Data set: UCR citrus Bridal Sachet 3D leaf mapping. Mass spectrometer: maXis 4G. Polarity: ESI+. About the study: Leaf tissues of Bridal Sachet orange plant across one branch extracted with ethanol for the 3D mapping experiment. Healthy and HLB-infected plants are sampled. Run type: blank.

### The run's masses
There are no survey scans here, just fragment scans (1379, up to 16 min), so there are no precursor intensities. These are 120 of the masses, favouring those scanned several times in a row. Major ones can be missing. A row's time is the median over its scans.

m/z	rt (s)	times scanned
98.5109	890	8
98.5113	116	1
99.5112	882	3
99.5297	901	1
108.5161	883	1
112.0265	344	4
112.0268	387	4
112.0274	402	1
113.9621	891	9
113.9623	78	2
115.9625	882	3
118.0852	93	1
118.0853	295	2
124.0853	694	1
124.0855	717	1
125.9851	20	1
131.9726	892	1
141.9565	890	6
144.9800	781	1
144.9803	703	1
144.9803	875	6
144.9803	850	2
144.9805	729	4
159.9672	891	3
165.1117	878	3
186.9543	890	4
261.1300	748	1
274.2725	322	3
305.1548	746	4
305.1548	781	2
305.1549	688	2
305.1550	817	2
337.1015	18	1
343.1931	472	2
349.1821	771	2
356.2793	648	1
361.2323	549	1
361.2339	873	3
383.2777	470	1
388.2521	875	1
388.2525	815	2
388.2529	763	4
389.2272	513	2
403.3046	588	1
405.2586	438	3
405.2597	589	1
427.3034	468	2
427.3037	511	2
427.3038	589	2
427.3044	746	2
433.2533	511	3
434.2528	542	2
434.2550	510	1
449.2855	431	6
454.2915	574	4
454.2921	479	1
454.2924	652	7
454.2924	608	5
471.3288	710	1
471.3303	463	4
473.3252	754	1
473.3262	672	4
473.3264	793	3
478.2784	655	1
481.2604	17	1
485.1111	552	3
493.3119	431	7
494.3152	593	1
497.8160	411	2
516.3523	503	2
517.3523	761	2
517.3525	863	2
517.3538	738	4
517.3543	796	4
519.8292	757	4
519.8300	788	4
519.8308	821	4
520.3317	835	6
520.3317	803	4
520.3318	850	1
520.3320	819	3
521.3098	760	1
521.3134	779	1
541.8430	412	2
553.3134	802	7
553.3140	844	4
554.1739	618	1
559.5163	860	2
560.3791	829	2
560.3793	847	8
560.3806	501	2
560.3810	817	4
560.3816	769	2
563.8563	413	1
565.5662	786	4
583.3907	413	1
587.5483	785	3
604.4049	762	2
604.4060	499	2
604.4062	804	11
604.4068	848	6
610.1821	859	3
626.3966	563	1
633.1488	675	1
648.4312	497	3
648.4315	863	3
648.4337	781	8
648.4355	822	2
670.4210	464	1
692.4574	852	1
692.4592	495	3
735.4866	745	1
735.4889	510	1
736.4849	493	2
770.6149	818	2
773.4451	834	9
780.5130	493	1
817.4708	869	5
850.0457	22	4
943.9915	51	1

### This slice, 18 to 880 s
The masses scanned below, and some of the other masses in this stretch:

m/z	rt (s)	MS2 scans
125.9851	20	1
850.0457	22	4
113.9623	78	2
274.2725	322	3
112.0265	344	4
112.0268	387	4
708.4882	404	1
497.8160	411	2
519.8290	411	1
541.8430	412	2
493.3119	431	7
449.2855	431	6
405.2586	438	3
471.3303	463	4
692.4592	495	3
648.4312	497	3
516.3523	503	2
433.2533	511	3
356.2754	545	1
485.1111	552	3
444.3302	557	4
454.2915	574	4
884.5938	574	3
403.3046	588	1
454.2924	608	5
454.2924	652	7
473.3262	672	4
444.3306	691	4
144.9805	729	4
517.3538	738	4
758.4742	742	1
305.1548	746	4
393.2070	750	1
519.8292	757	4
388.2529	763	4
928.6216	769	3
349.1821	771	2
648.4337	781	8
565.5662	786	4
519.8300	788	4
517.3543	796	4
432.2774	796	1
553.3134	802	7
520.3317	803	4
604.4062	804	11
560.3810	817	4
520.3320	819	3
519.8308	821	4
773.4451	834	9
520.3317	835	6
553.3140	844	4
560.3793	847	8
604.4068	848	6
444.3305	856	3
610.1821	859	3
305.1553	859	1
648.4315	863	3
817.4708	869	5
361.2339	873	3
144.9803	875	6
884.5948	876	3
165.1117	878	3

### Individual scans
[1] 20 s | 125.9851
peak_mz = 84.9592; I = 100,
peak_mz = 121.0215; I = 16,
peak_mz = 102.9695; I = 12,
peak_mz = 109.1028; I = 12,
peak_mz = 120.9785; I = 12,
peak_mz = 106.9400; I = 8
Likely calcium adduct ion: CaC3H4NO2+. (p = 0.89)

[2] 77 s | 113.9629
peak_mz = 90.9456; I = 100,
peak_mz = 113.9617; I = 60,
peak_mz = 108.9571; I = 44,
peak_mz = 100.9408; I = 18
Reads as inorganic or metal-containing ion. (p = 0.80)

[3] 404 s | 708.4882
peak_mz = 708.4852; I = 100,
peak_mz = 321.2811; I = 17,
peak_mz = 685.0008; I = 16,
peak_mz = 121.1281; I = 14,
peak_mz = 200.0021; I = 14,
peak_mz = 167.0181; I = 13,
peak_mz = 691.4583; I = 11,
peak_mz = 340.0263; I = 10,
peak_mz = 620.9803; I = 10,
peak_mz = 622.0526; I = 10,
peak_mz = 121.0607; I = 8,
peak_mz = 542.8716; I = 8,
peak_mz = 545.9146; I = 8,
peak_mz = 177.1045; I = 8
Ion formula C36H70NO12+; adduct and structure open. This scan alone may not settle the call.

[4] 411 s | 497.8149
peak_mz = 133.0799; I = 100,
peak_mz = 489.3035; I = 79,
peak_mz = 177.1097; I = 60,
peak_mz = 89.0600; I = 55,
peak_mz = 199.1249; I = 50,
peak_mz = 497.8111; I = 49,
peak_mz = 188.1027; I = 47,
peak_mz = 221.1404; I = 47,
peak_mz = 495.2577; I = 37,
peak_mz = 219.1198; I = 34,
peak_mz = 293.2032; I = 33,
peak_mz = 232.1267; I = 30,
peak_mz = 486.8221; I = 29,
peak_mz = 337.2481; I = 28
Small ions: 89.0600 C4H9O2+.

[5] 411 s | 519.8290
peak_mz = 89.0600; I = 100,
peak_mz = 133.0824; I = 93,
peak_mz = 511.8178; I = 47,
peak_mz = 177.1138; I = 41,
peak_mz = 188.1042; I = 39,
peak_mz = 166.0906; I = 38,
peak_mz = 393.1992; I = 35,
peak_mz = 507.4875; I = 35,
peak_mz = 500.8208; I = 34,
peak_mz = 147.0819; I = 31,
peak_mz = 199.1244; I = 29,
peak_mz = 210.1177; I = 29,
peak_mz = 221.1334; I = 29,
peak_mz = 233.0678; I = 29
Small ions: 89.0600 C4H9O2+.

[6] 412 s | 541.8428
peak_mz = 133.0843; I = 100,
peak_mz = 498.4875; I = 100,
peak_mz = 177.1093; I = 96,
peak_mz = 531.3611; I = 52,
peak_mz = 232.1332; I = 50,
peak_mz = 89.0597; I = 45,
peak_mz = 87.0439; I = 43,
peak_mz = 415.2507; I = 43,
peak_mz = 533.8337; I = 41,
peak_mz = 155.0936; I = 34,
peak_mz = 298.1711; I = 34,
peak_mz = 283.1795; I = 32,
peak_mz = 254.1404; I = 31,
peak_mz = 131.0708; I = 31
Small ions: 89.0597 C4H9O2+, 87.0439 C4H7O2+.

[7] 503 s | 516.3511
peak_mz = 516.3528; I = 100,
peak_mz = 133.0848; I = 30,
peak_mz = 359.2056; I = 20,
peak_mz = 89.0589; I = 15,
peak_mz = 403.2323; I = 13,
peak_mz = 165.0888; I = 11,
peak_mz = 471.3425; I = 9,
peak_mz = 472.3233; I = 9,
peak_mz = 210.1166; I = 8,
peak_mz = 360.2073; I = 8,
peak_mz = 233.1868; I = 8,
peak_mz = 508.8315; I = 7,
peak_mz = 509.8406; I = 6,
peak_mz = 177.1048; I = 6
Tentative composition C24H54NO8S+. This spectrum alone may not be enough to confirm it.

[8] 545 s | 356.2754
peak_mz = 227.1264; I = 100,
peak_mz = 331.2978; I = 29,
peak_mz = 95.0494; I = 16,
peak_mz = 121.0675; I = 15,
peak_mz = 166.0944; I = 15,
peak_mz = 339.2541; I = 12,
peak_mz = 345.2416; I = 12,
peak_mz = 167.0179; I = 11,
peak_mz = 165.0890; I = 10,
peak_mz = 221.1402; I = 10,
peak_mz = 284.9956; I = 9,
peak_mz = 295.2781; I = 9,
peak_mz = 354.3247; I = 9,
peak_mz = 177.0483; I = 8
Tentative composition C20H38NO4+. This scan alone may not settle the call. (p = 0.77).
Peak assignments:
- 339.2541 = C20H35O4+
- 227.1264 = C12H19O4+
- 95.0494 = C6H7O+

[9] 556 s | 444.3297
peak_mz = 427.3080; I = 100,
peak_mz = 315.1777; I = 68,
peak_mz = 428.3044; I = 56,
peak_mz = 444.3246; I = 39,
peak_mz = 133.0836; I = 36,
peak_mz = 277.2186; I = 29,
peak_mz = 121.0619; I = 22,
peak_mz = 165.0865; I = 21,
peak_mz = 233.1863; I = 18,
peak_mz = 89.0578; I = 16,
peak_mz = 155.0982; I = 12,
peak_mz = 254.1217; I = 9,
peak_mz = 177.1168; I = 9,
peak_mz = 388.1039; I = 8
Ion formula C24H46NO6+; adduct and structure open. This scan alone may not settle the call.

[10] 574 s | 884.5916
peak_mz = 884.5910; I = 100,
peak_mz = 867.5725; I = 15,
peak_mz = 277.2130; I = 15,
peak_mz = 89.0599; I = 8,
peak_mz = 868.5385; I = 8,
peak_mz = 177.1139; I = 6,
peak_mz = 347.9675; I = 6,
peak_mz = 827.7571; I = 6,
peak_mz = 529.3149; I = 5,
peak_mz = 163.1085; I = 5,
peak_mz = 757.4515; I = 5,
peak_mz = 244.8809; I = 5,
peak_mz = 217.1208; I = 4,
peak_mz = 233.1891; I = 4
Small ions: 89.0599 C4H9O2+.

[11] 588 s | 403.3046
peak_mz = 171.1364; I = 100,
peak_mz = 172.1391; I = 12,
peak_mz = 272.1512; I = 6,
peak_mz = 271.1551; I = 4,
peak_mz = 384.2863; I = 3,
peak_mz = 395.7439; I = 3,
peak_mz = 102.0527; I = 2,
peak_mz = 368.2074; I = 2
Tentatively Triethylene glycol bis(2-ethylhexanoate), CCCCC(CC)C(=O)OCCOCCOCCOC(=O)C(CC)CCCC or a related isomer (C22H42O6, [M+H]+). This scan alone may not settle the call. (p = 0.53).
Peak assignments:
- 171.1364 = C10H19O2+
Possible structures for C22H42O6 [M+H]+ (probability):
- Triethylene glycol bis(2-ethylhexanoate), CCCCC(CC)C(=O)OCCOCCOCCOC(=O)C(CC)CCCC (0.27)
- CCCCC(CC)C(=O)OC(C)OCCOC(C)OC(=O)C(CC)CCCC (0.04)
- other (0.69)

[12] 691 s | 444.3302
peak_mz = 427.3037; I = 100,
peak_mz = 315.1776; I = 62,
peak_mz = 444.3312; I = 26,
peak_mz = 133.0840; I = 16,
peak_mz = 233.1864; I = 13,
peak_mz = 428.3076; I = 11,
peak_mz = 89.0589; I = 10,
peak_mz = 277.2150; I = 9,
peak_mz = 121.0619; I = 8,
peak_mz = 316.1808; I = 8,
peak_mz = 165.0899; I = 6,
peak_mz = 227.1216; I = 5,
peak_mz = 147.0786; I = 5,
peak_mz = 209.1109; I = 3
Likely CC(C)(C)CC(C)(C)c1ccc(OCCOCCOCCOCCOCCO)cc1 (C24H42O6, [M+NH4]+). (p = 0.74). Class: Benzene and substituted derivatives.
Peak assignments:
- 444.3312 = precursor
- 427.3037 = C24H43O6+
- 315.1776 = C16H27O6+ (piece *c1ccc(OCCOCCOCCOCCOCCO)cc1)
- 147.0786 = C10H11O+
Possible structures for C24H42O6 [M+NH4]+ (probability):
- CC(C)(C)CC(C)(C)c1ccc(OCCOCCOCCOCCOCCO)cc1 (0.74)
- CCCCCC(C)(C)c1ccc(OCCOCCOCCOCCOCCO)cc1 (0.05)
- other (0.21)

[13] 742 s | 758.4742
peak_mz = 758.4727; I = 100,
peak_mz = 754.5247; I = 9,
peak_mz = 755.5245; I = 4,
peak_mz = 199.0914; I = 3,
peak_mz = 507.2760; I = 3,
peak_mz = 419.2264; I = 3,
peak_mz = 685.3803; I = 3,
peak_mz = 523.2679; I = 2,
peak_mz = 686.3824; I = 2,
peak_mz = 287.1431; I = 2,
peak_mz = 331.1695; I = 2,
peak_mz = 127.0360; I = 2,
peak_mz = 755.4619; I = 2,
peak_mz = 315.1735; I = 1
Ion formula C32H72NO18+; adduct and structure open. Another ion of the same compound would help confirm this.

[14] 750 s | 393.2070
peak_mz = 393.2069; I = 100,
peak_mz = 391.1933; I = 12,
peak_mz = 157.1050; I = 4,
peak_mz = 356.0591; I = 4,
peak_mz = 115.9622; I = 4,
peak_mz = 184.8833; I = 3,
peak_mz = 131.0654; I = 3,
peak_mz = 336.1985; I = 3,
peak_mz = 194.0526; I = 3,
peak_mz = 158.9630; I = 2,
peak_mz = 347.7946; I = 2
Ion formula C16H34NaO9+; adduct and structure open. Another ion of the same compound would help confirm this.

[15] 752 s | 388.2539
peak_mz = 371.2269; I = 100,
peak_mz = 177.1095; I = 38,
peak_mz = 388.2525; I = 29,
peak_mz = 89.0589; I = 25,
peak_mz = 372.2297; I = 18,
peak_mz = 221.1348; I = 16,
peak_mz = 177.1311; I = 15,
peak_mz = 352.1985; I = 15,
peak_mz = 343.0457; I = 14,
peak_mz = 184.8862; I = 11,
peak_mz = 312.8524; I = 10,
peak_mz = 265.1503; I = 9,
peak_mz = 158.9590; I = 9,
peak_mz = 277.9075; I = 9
Ion formula C16H38NO9+; adduct and structure open. This scan alone may not settle the call.

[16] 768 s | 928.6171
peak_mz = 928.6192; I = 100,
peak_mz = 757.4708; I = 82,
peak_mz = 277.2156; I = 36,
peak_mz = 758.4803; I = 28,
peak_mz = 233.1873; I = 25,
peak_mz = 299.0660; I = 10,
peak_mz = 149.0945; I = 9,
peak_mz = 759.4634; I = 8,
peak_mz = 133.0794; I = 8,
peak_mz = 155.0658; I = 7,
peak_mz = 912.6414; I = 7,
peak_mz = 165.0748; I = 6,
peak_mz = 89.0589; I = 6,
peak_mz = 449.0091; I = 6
Small ions: 89.0589 C4H9O2+.

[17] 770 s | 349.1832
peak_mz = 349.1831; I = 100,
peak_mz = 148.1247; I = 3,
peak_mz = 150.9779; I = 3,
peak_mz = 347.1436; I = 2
Tentative composition C18H23F2N4O+. This scan alone may not settle the call.

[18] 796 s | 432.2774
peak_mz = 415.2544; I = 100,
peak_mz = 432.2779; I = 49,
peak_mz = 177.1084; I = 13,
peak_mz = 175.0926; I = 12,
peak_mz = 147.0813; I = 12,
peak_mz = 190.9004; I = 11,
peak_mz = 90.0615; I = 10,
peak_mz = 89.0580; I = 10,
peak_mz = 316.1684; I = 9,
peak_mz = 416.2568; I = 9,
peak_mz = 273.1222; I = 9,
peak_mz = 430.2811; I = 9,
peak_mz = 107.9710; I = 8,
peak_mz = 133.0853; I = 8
Likely Nonaethylene glycol, OCCOCCOCCOCCOCCOCCOCCOCCOCCO (C18H38O10, [M+NH4]+). (p = 0.80). Class: Organooxygen compounds. This scan alone may not settle the call.
Peak assignments:
- 432.2779 = precursor
- 415.2544 = C18H39O10+
- 147.0813 = C10H11O+
- 89.0580 = C4H9O2+ (piece *CCOCCO)
Possible structures for C18H38O10 [M+NH4]+ (probability):
- Nonaethylene glycol, OCCOCCOCCOCCOCCOCCOCCOCCOCCO (0.80)
- other (0.20)

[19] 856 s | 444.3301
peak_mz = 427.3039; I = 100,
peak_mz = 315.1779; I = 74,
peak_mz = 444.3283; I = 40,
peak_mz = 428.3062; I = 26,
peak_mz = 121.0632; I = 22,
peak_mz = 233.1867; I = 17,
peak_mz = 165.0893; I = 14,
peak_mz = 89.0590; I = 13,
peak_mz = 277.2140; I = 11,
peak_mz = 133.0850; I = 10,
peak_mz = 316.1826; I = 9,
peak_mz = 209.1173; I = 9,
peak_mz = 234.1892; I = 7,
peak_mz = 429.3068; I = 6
Likely CC(C)(C)CC(C)(C)c1ccc(OCCOCCOCCOCCOCCO)cc1 (C24H42O6, [M+NH4]+). (p = 0.74). Class: Benzene and substituted derivatives.
Peak assignments:
- 444.3283 = precursor
- 427.3039 = C24H43O6+
- 315.1779 = C16H27O6+ (piece *c1ccc(OCCOCCOCCOCCOCCO)cc1)
- 209.1173 = C12H17O3+
Possible structures for C24H42O6 [M+NH4]+ (probability):
- CC(C)(C)CC(C)(C)c1ccc(OCCOCCOCCOCCOCCO)cc1 (0.74)
- CCCCCC(C)(C)c1ccc(OCCOCCOCCOCCOCCO)cc1 (0.05)
- other (0.21)

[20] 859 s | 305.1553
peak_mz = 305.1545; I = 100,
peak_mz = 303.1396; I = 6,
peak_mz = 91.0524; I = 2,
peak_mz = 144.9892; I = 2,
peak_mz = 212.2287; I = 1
Tentative composition C16H22ClN4+. This scan alone may not settle the call.

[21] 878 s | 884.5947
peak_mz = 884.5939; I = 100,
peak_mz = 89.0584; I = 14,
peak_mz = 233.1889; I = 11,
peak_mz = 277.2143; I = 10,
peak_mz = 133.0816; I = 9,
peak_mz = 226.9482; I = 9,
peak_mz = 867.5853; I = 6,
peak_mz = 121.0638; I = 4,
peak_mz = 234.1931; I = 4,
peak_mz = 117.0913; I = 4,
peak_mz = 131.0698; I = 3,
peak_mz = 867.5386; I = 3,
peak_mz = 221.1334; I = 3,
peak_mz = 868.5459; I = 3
Small ions: 89.0584 C4H9O2+.

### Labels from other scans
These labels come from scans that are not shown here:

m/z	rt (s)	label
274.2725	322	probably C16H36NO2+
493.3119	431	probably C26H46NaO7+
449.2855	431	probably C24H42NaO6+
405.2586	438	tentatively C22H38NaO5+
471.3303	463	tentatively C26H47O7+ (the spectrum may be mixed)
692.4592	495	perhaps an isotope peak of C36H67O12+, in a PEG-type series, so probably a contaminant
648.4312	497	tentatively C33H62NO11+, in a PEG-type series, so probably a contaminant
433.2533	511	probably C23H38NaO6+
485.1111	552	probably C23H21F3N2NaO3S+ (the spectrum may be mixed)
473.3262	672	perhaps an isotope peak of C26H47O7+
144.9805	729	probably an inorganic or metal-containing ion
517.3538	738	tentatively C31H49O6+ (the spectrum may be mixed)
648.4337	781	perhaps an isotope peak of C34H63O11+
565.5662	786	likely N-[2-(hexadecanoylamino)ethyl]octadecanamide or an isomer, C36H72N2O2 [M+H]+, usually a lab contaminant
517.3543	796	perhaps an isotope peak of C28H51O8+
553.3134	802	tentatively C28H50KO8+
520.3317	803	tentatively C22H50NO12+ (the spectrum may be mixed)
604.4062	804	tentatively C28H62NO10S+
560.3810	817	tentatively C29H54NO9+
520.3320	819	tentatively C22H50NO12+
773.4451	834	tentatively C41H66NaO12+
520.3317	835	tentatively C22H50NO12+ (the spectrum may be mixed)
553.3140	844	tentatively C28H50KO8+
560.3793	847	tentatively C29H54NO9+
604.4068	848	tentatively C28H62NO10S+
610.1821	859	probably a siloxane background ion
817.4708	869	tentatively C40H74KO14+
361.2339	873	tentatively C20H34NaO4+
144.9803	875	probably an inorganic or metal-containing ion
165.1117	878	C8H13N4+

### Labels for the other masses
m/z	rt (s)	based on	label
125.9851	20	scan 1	probably a calcium adduct ion
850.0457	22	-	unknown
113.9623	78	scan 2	probably an inorganic or metal-containing ion
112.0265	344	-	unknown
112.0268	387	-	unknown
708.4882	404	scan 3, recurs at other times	probably C36H70NO12+ (perhaps background, or a peak's tail)
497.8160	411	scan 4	unknown
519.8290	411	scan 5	unknown
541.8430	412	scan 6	unknown
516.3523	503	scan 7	tentatively C24H54NO8S+, in a PEG-type series, so probably a contaminant
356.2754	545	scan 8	tentatively C20H38NO4+
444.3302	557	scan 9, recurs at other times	probably C24H46NO6+ (perhaps background, or a peak's tail)
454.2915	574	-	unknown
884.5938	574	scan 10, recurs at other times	unknown (perhaps background, or a peak's tail)
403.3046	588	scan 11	tentatively Triethylene glycol bis(2-ethylhexanoate) or an isomer, C22H42O6 [M+H]+, usually a lab contaminant
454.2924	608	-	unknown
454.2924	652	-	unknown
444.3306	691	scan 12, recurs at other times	likely CC(C)(C)CC(C)(C)c1ccc(OCCOCCOCCOCCOCCO)cc1, C24H42O6 [M+NH4]+, usually a lab contaminant (perhaps background, or a peak's tail)
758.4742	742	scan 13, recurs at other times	probably C32H72NO18+ (perhaps background, or a peak's tail)
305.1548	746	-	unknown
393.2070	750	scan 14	probably C16H34NaO9+
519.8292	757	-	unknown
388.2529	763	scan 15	probably C16H38NO9+
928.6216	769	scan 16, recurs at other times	unknown (perhaps background, or a peak's tail)
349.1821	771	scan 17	tentatively C18H23F2N4O+
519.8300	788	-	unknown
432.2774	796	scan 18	likely Nonaethylene glycol, C18H38O10 [M+NH4]+, usually a lab contaminant
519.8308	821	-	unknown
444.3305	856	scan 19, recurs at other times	likely CC(C)(C)CC(C)(C)c1ccc(OCCOCCOCCOCCOCCO)cc1, C24H42O6 [M+NH4]+, usually a lab contaminant (perhaps background, or a peak's tail)
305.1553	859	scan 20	tentatively C16H22ClN4+
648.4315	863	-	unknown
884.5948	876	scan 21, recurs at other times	unknown (perhaps background, or a peak's tail)